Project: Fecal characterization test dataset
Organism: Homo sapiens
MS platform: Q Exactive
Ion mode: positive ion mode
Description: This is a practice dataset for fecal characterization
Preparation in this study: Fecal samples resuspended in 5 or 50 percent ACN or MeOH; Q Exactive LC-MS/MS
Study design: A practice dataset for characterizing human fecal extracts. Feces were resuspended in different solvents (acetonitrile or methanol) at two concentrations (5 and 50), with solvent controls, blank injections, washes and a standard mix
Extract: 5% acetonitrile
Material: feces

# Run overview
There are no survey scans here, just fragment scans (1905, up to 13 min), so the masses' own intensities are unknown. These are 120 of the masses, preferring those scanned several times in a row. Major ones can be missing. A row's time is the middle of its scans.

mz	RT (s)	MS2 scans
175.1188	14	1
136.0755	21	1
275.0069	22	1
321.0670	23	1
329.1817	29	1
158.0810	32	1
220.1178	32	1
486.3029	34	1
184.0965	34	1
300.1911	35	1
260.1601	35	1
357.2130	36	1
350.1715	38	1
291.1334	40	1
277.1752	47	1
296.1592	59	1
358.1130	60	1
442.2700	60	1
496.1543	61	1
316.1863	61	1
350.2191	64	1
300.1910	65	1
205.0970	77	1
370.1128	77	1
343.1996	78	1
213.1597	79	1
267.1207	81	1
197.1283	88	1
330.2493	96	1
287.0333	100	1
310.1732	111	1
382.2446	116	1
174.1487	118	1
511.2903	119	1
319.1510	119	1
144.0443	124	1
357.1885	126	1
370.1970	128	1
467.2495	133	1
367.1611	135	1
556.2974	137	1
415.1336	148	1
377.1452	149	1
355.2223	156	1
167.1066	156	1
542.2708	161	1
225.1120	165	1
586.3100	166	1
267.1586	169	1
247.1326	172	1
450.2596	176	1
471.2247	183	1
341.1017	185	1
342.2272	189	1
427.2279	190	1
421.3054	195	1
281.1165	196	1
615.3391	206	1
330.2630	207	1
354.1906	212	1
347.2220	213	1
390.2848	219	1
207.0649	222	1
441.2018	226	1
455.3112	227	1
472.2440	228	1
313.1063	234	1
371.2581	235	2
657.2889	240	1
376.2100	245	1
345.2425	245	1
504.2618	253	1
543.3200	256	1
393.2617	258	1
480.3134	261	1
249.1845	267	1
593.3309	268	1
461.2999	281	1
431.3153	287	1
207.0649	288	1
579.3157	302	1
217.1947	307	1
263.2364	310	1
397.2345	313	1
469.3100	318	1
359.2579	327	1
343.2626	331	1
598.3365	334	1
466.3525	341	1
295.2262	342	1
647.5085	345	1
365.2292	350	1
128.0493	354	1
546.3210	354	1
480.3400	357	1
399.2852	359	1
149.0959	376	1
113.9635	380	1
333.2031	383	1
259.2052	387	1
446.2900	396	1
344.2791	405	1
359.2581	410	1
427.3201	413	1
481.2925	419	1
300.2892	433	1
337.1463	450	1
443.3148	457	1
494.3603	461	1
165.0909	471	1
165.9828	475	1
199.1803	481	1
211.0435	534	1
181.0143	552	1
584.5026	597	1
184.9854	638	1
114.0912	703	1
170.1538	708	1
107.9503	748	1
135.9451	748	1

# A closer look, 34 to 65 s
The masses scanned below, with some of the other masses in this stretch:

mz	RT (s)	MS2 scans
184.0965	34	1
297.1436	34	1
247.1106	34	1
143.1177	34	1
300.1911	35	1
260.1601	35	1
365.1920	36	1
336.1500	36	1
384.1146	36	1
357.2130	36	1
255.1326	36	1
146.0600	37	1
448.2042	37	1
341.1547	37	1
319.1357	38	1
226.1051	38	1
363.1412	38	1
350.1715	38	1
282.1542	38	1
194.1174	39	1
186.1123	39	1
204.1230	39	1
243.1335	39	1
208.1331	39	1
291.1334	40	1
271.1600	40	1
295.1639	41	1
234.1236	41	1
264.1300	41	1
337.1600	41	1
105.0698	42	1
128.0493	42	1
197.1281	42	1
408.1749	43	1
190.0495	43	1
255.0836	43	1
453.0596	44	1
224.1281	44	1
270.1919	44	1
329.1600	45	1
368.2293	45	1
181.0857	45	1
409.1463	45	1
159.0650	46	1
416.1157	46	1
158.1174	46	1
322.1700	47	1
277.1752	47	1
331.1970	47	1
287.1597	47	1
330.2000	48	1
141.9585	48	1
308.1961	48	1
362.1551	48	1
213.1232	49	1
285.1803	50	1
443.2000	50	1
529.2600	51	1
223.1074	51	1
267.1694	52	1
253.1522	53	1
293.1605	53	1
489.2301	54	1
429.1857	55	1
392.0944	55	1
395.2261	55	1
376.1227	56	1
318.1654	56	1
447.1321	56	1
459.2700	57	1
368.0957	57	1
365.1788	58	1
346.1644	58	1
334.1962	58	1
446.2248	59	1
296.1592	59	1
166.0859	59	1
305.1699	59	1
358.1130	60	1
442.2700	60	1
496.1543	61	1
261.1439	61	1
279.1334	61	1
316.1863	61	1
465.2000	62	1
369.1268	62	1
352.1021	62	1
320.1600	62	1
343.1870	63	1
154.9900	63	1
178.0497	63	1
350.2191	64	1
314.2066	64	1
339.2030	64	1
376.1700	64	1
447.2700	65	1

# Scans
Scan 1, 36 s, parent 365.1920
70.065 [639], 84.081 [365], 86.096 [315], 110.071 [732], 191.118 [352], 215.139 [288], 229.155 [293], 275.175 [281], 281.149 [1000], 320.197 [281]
Best ion formula, uncertain: C15H29N2O8+. This scan alone may not settle the call.
Peak formulas, by exact mass: 70.065 C4H8N+; 84.081 C5H10N+; 86.096 C5H12N+; 191.118 C11H15N2O+; 215.139 C10H19N2O3+; 229.155 C11H21N2O3+; 281.149 C14H21N2O4+

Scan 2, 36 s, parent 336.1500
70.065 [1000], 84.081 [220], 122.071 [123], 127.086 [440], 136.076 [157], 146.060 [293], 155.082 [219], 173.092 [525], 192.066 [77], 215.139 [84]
By mass alone: 173.092 C7H13N2O3+, 155.082 C7H11N2O2+, 136.076 C8H10NO+, 127.086 C6H11N2O+, 122.071 C6H8N3+, 84.081 C5H10N+, 70.065 C4H8N+.

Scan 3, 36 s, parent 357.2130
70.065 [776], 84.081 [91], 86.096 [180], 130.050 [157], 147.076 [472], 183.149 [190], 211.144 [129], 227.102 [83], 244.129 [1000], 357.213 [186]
Likely formula C16H28N4O5 ([M+H]+, ion C16H29N4O5+).
Peak formulas, by exact mass: 70.065 C4H8N+; 84.081 C5H10N+; 86.096 C5H12N+; 130.050 C5H8NO3+; 147.076 C5H11N2O3+; 183.149 C10H19N2O+; 211.144 C11H19N2O2+; 227.102 C10H15N2O4+; 244.129 C10H18N3O4+; 357.213 C16H29N4O5+ precursor
Structure candidates for C16H28N4O5 [M+H]+, most likely first: Leu-Pro-Gln, CC(C)CC(N)C(=O)N1CCCC1C(=O)NC(CCC(N)=O)C(=O)O, p=0.24; Ile-Pro-Gln, CCC(C)C(N)C(=O)N1CCCC1C(=O)NC(CCC(N)=O)C(=O)O, p=0.15; none of these, p=0.61

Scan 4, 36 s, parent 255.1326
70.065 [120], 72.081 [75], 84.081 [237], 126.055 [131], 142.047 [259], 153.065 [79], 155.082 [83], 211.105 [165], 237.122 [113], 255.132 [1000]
Likely formula C10H20N2O4 ([M+Na]+, ion C10H20N2NaO4+). Class: Carboxylic acids and derivatives.
Peak formulas, by exact mass: 70.065 C4H8N+; 72.081 C4H10N+; 84.081 C5H10N+; 126.055 C6H8NO2+; 142.047 C4H9NNaO3+; 153.065 C7H9N2O2+; 155.082 C7H11N2O2+; 211.105 C8H16N2NaO3+ (C2H4O lost); 255.132 C10H20N2NaO4+ precursor

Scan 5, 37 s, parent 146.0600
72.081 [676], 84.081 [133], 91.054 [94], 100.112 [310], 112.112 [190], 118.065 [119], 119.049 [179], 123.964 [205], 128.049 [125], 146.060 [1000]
Best ion formula, uncertain: C9H8NO+.

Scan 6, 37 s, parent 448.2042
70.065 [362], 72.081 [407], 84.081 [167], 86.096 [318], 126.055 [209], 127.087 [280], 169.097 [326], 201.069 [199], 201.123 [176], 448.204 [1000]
By mass alone: 169.097 C8H13N2O2+, 127.087 C6H11N2O+, 126.055 C6H8NO2+, 86.096 C5H12N+, 84.081 C5H10N+, 72.081 C4H10N+, 70.065 C4H8N+. Candidate ion formulas, none certain: C26H30N3O2S+, score 0.28.

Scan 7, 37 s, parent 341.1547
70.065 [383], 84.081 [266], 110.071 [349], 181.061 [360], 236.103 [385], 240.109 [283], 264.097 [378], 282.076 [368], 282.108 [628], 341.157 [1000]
By mass alone: 110.071 C5H8N3+, 84.081 C5H10N+, 70.065 C4H8N+.

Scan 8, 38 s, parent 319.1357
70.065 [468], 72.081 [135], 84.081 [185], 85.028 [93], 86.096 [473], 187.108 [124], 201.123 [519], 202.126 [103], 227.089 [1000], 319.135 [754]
By mass alone: 86.096 C5H12N+, 85.028 C4H5O2+, 84.081 C5H10N+, 72.081 C4H10N+, 70.065 C4H8N+.

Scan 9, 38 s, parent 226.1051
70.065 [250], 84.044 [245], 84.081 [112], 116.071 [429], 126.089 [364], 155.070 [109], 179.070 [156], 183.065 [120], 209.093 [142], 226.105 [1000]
Best ion formula, uncertain: C9H17NNaO4+.
Peak formulas, by exact mass: 70.065 C4H8N+; 84.044 C4H6NO+; 84.081 C5H10N+; 116.071 C5H10NO2+; 126.089 C5H13NNaO+; 155.070 C8H11O3+; 226.105 C9H17NNaO4+ precursor
Structure candidates for C9H17NO4 [M+Na]+, most likely first: 4-(5-hydroxypentylamino)-4-oxobutanoic acid, O=C(O)CCC(=O)NCCCCCO, p=0.20; none of these, p=0.80

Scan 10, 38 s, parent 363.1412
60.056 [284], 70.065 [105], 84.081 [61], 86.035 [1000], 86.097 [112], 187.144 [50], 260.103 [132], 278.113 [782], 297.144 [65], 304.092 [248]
By mass alone: 86.097 C5H12N+, 84.081 C5H10N+, 70.065 C4H8N+.

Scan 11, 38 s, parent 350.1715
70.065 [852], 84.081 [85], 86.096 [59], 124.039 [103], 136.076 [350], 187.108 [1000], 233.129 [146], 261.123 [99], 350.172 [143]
Tentatively Tyr-Pro-Ala, CC(NC(=O)C1CCCN1C(=O)C(N)Cc1ccc(O)cc1)C(=O)O or a related isomer (C17H23N3O5, [M+H]+).
Peak formulas, by exact mass: 70.065 C4H8N+; 84.081 C5H10N+; 86.096 C5H12N+; 124.039 C6H6NO2+; 136.076 C8H10NO+; 187.108 C8H15N2O3+; 233.129 C13H17N2O2+; 261.123 C14H17N2O3+ (C3H7NO2 lost); 350.172 C17H24N3O5+ precursor

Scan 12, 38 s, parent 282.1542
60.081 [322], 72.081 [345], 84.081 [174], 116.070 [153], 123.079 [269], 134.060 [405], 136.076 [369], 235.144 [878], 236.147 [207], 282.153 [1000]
Best ion formula, uncertain: C11H24NO7+. This spectrum alone may not be enough to confirm it.
Peak formulas, by exact mass: 60.081 C3H10N+; 72.081 C4H10N+; 84.081 C5H10N+; 116.070 C5H10NO2+; 134.060 C8H8NO+; 136.076 C8H10NO+; 282.153 C11H24NO7+ precursor
Structure candidates for C11H23NO7 [M+H]+, most likely first: NC(=O)OCCOCCOCCOCCOCCO, p=0.41; none of these, p=0.59

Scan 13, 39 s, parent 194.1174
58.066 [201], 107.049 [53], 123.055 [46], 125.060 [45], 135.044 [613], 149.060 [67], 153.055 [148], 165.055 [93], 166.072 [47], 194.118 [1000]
Likely formula C11H15NO2 ([M+H]+, ion C11H16NO2+).
Peak formulas, by exact mass: 58.066 C3H8N+; 107.049 C7H7O+ (C4H9NO lost); 125.060 C7H9O2+ (C4H7N lost); 135.044 C8H7O2+ (C3H9N lost); 149.060 C9H9O2+ (C2H7N lost); 194.118 C11H16NO2+ precursor

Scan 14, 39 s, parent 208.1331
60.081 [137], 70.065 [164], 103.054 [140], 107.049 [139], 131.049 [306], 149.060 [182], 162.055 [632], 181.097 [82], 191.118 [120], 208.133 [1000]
Composition C12H18NO2+; not identified further.
Peak formulas, by exact mass: 60.081 C3H10N+; 70.065 C4H8N+; 103.054 C8H7+; 107.049 C7H7O+; 131.049 C9H7O+; 149.060 C9H9O2+ (C3H9N lost); 208.133 C12H18NO2+ precursor
Structure candidates for C12H17NO2 [M+H]+, most likely first: Phenylalanine betaine, C[N+](C)(C)C(Cc1ccccc1)C(=O)[O-], p=0.11; none of these, p=0.89

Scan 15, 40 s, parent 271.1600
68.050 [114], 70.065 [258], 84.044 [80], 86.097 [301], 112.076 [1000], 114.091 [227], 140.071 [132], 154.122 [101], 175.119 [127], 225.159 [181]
By mass alone: 154.122 C9H16NO+, 114.091 C6H12NO+, 112.076 C6H10NO+, 86.097 C5H12N+, 84.044 C4H6NO+, 70.065 C4H8N+, 68.050 C4H6N+.

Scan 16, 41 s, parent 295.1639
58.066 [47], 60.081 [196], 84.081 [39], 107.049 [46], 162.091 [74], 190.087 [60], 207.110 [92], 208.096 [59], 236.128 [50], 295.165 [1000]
Likely formula C15H23N2O4 ([M]+, ion C15H23N2O4+). Class: Carboxylic acids and derivatives.
Peak formulas, by exact mass: 58.066 C3H8N+; 60.081 C3H10N+; 84.081 C5H10N+; 107.049 C7H7O+; 162.091 C10H12NO+; 190.087 C11H12NO2+; 208.096 C11H14NO3+ (C4H9NO lost); 236.128 C13H18NO3+ (C2H5NO lost); 295.165 C15H23N2O4+ precursor
Structure candidates for C15H23N2O4 [M]+, most likely first: CC(C(=O)NC(Cc1ccc(O)cc1)C(=O)O)[N+](C)(C)C (in silico), p=0.22; none of these, p=0.78

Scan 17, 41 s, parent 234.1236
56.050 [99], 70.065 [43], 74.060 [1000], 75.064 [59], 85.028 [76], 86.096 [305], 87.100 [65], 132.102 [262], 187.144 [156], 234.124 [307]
Best ion formula, uncertain: C12H16N3O2+. This spectrum alone may not be enough to confirm it.
Peak formulas, by exact mass: 56.050 C3H6N+; 70.065 C4H8N+; 74.060 C3H8NO+; 85.028 C4H5O2+; 86.096 C5H12N+; 234.124 C12H16N3O2+ precursor

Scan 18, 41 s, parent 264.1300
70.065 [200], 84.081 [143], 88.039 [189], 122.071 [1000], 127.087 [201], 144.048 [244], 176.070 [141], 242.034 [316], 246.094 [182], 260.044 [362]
By mass alone: 127.087 C6H11N2O+, 122.071 C6H8N3+, 88.039 C3H6NO2+, 84.081 C5H10N+.

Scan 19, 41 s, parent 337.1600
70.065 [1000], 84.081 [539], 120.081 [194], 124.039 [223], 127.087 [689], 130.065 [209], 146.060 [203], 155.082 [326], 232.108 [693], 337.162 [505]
By mass alone: 155.082 C7H11N2O2+, 130.065 C9H8N+, 127.087 C6H11N2O+, 124.039 C6H6NO2+, 120.081 C8H10N+, 84.081 C5H10N+, 70.065 C4H8N+.

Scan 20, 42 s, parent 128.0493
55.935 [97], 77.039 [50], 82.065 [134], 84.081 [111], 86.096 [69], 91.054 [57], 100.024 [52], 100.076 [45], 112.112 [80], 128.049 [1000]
Composition C9H6N+; not identified further. Another ion of the same compound would help confirm this.

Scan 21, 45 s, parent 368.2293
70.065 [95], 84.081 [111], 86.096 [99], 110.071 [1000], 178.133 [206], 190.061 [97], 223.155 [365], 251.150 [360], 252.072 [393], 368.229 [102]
Likely formula C17H29N5O4 ([M+H]+, ion C17H30N5O4+).
Peak formulas, by exact mass: 70.065 C4H8N+; 84.081 C5H10N+; 86.096 C5H12N+; 110.071 C5H8N3+; 178.133 C10H16N3+; 190.061 C9H8N3O2+; 223.155 C11H19N4O+; 251.150 C12H19N4O2+; 368.229 C17H30N5O4+ precursor
Structure candidates for C17H29N5O4 [M+H]+, most likely first: CCC(C)C(NC(=O)C(N)Cc1cnc[nH]1)C(=O)NC(C(=O)O)C(C)C, p=0.08; CC(C)CC(NC(=O)C(N)Cc1cnc[nH]1)C(=O)NC(C(=O)O)C(C)C, p=0.05; none of these, p=0.87

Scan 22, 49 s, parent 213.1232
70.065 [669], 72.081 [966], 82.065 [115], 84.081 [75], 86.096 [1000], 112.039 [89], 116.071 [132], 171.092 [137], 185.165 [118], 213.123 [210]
Tentatively Pro-Pro, O=C(O)C1CCCN1C(=O)C1CCCN1 or a related isomer (C10H16N2O3, [M+H]+). Class: Carboxylic acids and derivatives.
Peak formulas, by exact mass: 70.065 C4H8N+; 72.081 C4H10N+; 82.065 C5H8N+; 84.081 C5H10N+; 86.096 C5H12N+; 112.039 C5H6NO2+; 116.071 C5H10NO2+ (C5H7NO lost); 213.123 C10H17N2O3+ precursor

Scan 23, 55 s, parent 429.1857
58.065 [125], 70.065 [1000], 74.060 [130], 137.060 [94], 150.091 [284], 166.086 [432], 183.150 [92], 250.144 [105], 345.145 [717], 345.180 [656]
Candidate ion formulas, none certain: C19H29N2O9+, score 0.57. If C19H29N2O9+: assigned ions: 345.145 C18H21N2O5+, 250.144 C14H20NO3+, 183.150 C10H19N2O+, 166.086 C9H12NO2+, 150.091 C9H12NO+, 137.060 C8H9O2+, 74.060 C3H8NO+, 70.065 C4H8N+, 58.065 C3H8N+.

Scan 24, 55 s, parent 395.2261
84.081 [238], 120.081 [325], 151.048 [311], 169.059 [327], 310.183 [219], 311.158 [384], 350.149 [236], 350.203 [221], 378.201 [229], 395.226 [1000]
Likely formula C17H32N4O5 ([M+Na]+, ion C17H32N4NaO5+).
Peak formulas, by exact mass: 84.081 C5H10N+; 120.081 C8H10N+; 151.048 C5H8N2NaO2+; 169.059 C5H10N2NaO3+; 311.158 C13H24N2NaO5+ (C4H8N2 lost); 378.201 C17H29N3NaO5+ (NH3 lost); 395.226 C17H32N4NaO5+ precursor

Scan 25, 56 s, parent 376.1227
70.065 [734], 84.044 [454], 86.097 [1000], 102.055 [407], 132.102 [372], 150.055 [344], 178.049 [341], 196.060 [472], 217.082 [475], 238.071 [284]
Likely formula C15H21NO10 ([M+H]+, ion C15H22NO10+).
Peak formulas, by exact mass: 70.065 C4H8N+; 84.044 C4H6NO+; 86.097 C5H12N+; 102.055 C4H8NO2+; 132.102 C6H14NO2+; 150.055 C8H8NO2+; 178.049 C9H8NO3+; 196.060 C9H10NO4+; 238.071 C11H12NO5+

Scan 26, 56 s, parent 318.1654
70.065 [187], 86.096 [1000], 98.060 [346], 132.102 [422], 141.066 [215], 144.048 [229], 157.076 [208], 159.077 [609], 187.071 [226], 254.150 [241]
Likely formula C13H23N3O6 ([M+H]+, ion C13H24N3O6+). Class: Carboxylic acids and derivatives.
Peak formulas, by exact mass: 70.065 C4H8N+; 86.096 C5H12N+; 98.060 C5H8NO+; 132.102 C6H14NO2+; 141.066 C6H9N2O2+; 157.076 C10H9N2+; 159.077 C6H11N2O3+; 187.071 C7H11N2O4+; 254.150 C12H20N3O3+ (CH2O2 + H2O lost)
Structure candidates for C13H23N3O6 [M+H]+, most likely first: Glu-Gly-Leu, CC(C)CC(NC(=O)CNC(=O)C(N)CCC(=O)O)C(=O)O, p=0.16; Glu-Gly-Ile, CCC(C)C(NC(=O)CNC(=O)C(N)CCC(=O)O)C(=O)O, p=0.08; none of these, p=0.76

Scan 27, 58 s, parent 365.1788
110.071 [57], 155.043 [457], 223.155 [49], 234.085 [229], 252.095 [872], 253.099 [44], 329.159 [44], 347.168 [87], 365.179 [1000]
Likely formula C15H26N4O5 ([M+Na]+, ion C15H26N4NaO5+).
Peak formulas, by exact mass: 110.071 C5H8N3+; 155.043 C4H8N2NaO3+; 223.155 C11H19N4O+; 234.085 C9H13N3NaO3+; 252.095 C9H15N3NaO4+; 347.168 C15H24N4NaO4+ (H2O lost); 365.179 C15H26N4NaO5+ precursor

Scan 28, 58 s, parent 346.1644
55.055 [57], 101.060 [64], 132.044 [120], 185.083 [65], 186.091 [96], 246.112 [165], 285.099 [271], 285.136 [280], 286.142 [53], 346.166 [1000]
Level 4: C19H24NO5+.
Peak formulas, by exact mass: 55.055 C4H7+; 101.060 C5H9O2+; 132.044 C8H6NO+; 185.083 C12H11NO+•; 186.091 C12H12NO+; 246.112 C14H16NO3+; 285.099 C16H15NO4+•; 285.136 C17H19NO3+•; 346.166 C19H24NO5+ precursor

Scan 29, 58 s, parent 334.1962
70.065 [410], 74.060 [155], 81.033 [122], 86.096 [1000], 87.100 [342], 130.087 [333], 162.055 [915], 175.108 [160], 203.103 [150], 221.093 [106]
By mass alone: 130.087 C6H12NO2+, 86.096 C5H12N+, 81.033 C5H5O+, 74.060 C3H8NO+, 70.065 C4H8N+. Candidate ion formulas, none certain: C16H33NO2PS+, score 0.11.

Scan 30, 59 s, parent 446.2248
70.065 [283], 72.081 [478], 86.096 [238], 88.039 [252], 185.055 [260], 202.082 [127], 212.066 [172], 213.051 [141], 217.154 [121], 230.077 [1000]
Likely formula C18H31N5O8 ([M+H]+, ion C18H32N5O8+). Class: Polypeptides.
Peak formulas, by exact mass: 70.065 C4H8N+; 72.081 C4H10N+; 86.096 C5H12N+; 88.039 C3H6NO2+; 185.055 C7H9N2O4+; 202.082 C7H12N3O4+; 212.066 C8H10N3O4+; 213.051 C8H9N2O5+; 217.154 C10H21N2O3+; 230.077 C8H12N3O5+
Structure candidates for C18H31N5O8 [M+H]+, most likely first: CC(C)C(NC(=O)C(NC(=O)C(CC(N)=O)NC(=O)C(N)CC(=O)O)C(C)C)C(=O)O (in silico), p=0.18; none of these, p=0.82

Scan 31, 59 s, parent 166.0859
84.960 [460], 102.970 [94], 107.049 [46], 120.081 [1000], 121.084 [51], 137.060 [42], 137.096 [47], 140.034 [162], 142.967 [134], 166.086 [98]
Likely formula C9H11NO2 ([M+H]+, ion C9H12NO2+).
Peak formulas, by exact mass: 107.049 C7H7O+ (C2H5NO lost); 120.081 C8H10N+ (CH2O2 lost); 137.060 C8H9O2+ (CH3N lost); 166.086 C9H12NO2+ precursor
Structure candidates for C9H11NO2 [M+H]+, most likely first: Phenylalanine, NC(Cc1ccccc1)C(=O)O, p=0.48; none of these, p=0.52

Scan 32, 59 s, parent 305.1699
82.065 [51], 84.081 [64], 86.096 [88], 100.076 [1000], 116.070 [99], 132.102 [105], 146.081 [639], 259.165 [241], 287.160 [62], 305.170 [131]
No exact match. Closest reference: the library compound, CC(NC(C(=O)O)C(C)O)C(=O)O ([M+H]+ 192.0866), shifted by +113.0841 (+C6H11NO). Ion C13H25N2O6+, neutral C13H24N2O6. The link is tentative.
Peak formulas, by exact mass: 82.065 C5H8N+; 84.081 C5H10N+; 100.076 C5H10NO+; 146.081 C6H12NO3+; 259.165 C12H23N2O4+ (CH2O2 lost); 287.160 C13H23N2O5+ (H2O lost); 305.170 C13H25N2O6+ precursor

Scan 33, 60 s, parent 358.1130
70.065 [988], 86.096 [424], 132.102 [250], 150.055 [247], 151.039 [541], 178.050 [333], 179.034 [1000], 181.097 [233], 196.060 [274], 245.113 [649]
Composition C15H20NO9+; not identified further. Class: Carboxylic acids and derivatives.
Peak formulas, by exact mass: 70.065 C4H8N+; 86.096 C5H12N+; 132.102 C6H14NO2+; 150.055 C8H8NO2+; 151.039 C8H7O3+; 178.050 C9H8NO3+; 179.034 C9H7O4+; 196.060 C9H10NO4+

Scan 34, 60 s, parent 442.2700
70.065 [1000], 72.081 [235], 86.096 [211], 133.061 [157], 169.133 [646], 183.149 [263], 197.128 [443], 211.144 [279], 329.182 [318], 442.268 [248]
By mass alone: 169.133 C9H17N2O+, 86.096 C5H12N+, 72.081 C4H10N+, 70.065 C4H8N+. Candidate ion formulas, none certain: C25H36N3O4+, score 0.40.

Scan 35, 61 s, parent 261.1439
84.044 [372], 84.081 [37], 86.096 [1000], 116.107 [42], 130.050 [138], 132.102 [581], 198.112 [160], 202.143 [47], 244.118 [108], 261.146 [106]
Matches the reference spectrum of gamma-Glutamylleucine. Formula C11H20N2O5, ion [M+H]+, structure CC(C)CC(NC(=O)CCC(N)C(=O)O)C(=O)O. Isomers are not excluded. Belongs to Organic acids and derivatives > Carboxylic acids and derivatives.
Peak formulas, by exact mass: 84.044 C4H6NO+; 86.096 C5H12N+; 130.050 C5H8NO3+; 132.102 C6H14NO2+; 198.112 C10H16NO3+ (CH5NO2 lost); 244.118 C11H18NO5+ (NH3 lost); 261.146 C11H21N2O5+ precursor

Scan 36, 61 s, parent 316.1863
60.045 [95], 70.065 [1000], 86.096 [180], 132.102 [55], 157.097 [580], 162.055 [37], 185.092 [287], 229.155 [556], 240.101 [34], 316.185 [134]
Tentatively Ser-Pro-Ile, CCC(C)C(NC(=O)C1CCCN1C(=O)C(N)CO)C(=O)O or a related isomer (C14H25N3O5, [M+H]+).
Peak formulas, by exact mass: 60.045 C2H6NO+; 70.065 C4H8N+; 86.096 C5H12N+; 132.102 C6H14NO2+; 157.097 C7H13N2O2+; 185.092 C8H13N2O3+; 229.155 C11H21N2O3+ (C3H5NO2 lost); 316.185 C14H26N3O5+ precursor

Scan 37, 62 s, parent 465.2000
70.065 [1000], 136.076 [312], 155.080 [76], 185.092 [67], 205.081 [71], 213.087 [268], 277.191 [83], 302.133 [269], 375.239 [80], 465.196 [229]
By mass alone: 136.076 C8H10NO+, 70.065 C4H8N+.

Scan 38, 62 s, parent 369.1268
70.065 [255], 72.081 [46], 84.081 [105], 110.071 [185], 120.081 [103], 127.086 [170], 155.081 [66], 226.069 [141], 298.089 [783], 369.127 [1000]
Likely formula C14H22N2O8 ([M+Na]+, ion C14H22N2NaO8+).
Peak formulas, by exact mass: 70.065 C4H8N+; 72.081 C4H10N+; 84.081 C5H10N+; 120.081 C8H10N+; 127.086 C6H11N2O+; 155.081 C7H11N2O2+; 226.069 C8H13NNaO5+; 298.089 C11H17NNaO7+ (C3H5NO lost); 369.127 C14H22N2NaO8+ precursor
Structure candidates for C14H22N2O8 [M+Na]+, most likely first: (anNAM)-A, CC(=O)NC1C2OCC(O2)C(O)C1OC(C)C(=O)NC(C)C(=O)O (in silico), p=0.17; none of these, p=0.83

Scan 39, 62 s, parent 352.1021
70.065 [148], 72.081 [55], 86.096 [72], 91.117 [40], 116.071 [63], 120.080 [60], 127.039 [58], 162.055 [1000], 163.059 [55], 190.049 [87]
Composition C16H18NO8+; not identified further.
Peak formulas, by exact mass: 70.065 C4H8N+; 72.081 C4H10N+; 86.096 C5H12N+; 116.071 C5H10NO2+; 120.080 C8H10N+; 127.039 C6H7O3+; 162.055 C9H8NO2+; 190.049 C10H8NO3+

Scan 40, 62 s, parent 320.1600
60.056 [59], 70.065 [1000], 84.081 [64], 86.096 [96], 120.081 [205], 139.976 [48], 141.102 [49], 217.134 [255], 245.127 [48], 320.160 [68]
[M+H]+ of C16H21N3O4; probably Pro-Phe-Gly, O=C(O)CNC(=O)C(Cc1ccccc1)NC(=O)C1CCCN1 or a near isomer. Class: Polypeptides.
Peak formulas, by exact mass: 70.065 C4H8N+; 84.081 C5H10N+; 86.096 C5H12N+; 120.081 C8H10N+; 141.102 C7H13N2O+; 217.134 C13H17N2O+; 320.160 C16H22N3O4+ precursor

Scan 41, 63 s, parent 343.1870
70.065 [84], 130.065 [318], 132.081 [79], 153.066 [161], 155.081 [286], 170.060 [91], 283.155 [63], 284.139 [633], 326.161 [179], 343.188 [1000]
Tentatively NC(N)=NCCCC1NC(=O)C(Cc2c[nH]c3ccccc23)NC1=O or a related isomer (C17H22N6O2, [M+H]+). Class: Indoles and derivatives.
Peak formulas, by exact mass: 70.065 C4H8N+; 130.065 C9H8N+; 132.081 C9H10N+; 153.066 C7H9N2O2+; 155.081 C7H11N2O2+; 170.060 C11H8NO+; 283.155 C16H19N4O+ (CH4N2O lost); 284.139 C16H18N3O2+ (CH5N3 lost); 326.161 C17H20N5O2+ (NH3 lost); 343.188 C17H23N6O2+ precursor

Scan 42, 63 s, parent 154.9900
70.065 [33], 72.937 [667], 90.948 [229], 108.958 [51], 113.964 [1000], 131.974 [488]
Reads as inorganic or metal-containing ion.

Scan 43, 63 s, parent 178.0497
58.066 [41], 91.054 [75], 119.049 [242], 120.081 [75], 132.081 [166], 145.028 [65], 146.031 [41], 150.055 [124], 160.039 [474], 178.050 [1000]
Composition C9H8NO3+; not identified further.
Peak formulas, by exact mass: 91.054 C7H7+ (C2HNO3 lost); 119.049 C8H7O+ (CHNO2 lost); 150.055 C8H8NO2+ (CO lost); 160.039 C9H6NO2+ (H2O lost); 178.050 C9H8NO3+ precursor

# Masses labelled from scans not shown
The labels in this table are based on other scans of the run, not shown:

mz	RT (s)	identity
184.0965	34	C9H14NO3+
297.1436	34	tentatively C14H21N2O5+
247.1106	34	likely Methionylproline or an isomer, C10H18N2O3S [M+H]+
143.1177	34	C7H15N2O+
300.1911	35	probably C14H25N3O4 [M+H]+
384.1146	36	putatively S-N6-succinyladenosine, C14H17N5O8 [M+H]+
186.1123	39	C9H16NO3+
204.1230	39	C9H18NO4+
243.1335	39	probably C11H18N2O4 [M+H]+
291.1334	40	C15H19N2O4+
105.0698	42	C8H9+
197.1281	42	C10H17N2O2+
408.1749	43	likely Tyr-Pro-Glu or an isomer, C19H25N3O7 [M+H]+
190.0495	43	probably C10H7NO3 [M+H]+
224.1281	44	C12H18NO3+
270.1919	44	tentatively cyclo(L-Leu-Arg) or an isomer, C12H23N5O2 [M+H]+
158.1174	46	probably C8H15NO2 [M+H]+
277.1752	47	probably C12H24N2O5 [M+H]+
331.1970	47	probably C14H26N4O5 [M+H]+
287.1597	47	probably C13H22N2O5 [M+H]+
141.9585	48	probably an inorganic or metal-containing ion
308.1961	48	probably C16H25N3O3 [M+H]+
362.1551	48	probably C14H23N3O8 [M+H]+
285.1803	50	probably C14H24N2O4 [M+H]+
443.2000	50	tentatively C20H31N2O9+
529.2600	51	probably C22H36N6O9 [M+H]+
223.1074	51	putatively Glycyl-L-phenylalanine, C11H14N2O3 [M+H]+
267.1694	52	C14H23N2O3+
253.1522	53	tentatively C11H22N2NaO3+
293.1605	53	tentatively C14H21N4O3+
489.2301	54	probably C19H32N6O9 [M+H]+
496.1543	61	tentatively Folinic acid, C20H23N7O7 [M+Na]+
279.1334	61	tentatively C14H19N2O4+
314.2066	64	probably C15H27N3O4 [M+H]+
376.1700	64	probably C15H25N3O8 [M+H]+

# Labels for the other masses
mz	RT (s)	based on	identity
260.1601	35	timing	probably [M+NH4]+ of the molecule that gives 243.1335 (C11H18N2O4)
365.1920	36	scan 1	tentatively C15H29N2O8+
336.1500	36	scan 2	unlabelled
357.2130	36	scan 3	probably C16H28N4O5 [M+H]+
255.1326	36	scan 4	probably C10H20N2O4 [M+Na]+
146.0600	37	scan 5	tentatively C9H8NO+
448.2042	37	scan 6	unlabelled
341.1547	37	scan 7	unlabelled
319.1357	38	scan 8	unlabelled
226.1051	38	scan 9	tentatively C9H17NNaO4+
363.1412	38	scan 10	unlabelled
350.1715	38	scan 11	tentatively Tyr-Pro-Ala or an isomer, C17H23N3O5 [M+H]+
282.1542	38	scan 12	tentatively C11H24NO7+
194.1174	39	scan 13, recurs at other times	probably C11H15NO2 [M+H]+ (perhaps background, or a peak's tail)
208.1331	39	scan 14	C12H18NO2+
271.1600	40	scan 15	unlabelled
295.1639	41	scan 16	probably C15H23N2O4 [M]+
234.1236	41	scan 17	tentatively C12H16N3O2+
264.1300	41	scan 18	unlabelled
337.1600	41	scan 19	unlabelled
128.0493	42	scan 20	probably C9H6N+
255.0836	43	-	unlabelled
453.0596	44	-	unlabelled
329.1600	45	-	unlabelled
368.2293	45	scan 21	probably C17H29N5O4 [M+H]+
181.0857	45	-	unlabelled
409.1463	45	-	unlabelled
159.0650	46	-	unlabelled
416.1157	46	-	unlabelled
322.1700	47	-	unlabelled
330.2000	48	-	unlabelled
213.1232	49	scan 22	tentatively Pro-Pro or an isomer, C10H16N2O3 [M+H]+
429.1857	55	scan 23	unlabelled
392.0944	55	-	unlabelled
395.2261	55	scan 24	probably C17H32N4O5 [M+Na]+
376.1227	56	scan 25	probably C15H21NO10 [M+H]+
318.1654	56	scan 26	probably C13H23N3O6 [M+H]+
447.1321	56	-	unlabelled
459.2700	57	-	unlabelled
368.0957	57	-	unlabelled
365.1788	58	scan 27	probably C15H26N4O5 [M+Na]+
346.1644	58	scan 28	C19H24NO5+
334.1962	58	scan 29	unlabelled
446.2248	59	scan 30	probably C18H31N5O8 [M+H]+
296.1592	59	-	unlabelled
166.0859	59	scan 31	probably C9H11NO2 [M+H]+
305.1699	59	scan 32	probably C13H24N2O6 [M+H]+
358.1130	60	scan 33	C15H20NO9+
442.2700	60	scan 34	unlabelled
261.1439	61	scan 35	putatively gamma-Glutamylleucine or an isomer, C11H20N2O5 [M+H]+
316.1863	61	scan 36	tentatively Ser-Pro-Ile or an isomer, C14H25N3O5 [M+H]+
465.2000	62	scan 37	unlabelled
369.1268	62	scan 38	probably C14H22N2O8 [M+Na]+
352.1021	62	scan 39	C16H18NO8+
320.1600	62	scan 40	likely Pro-Phe-Gly or an isomer, C16H21N3O4 [M+H]+
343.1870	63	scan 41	tentatively NC(N)=NCCCC1NC(=O)C(Cc2c[nH]c3ccccc23)NC1=O or an isomer, C17H22N6O2 [M+H]+
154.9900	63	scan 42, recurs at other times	probably an inorganic or metal-containing ion (perhaps background, or a peak's tail)
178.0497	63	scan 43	C9H8NO3+
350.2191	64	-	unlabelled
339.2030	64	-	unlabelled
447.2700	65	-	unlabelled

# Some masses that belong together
- At 39 s, 2 masses probably come from one molecule, C11H18N2O4: 243.1335 [M+H]+ and 260.1601 [M+NH4]+.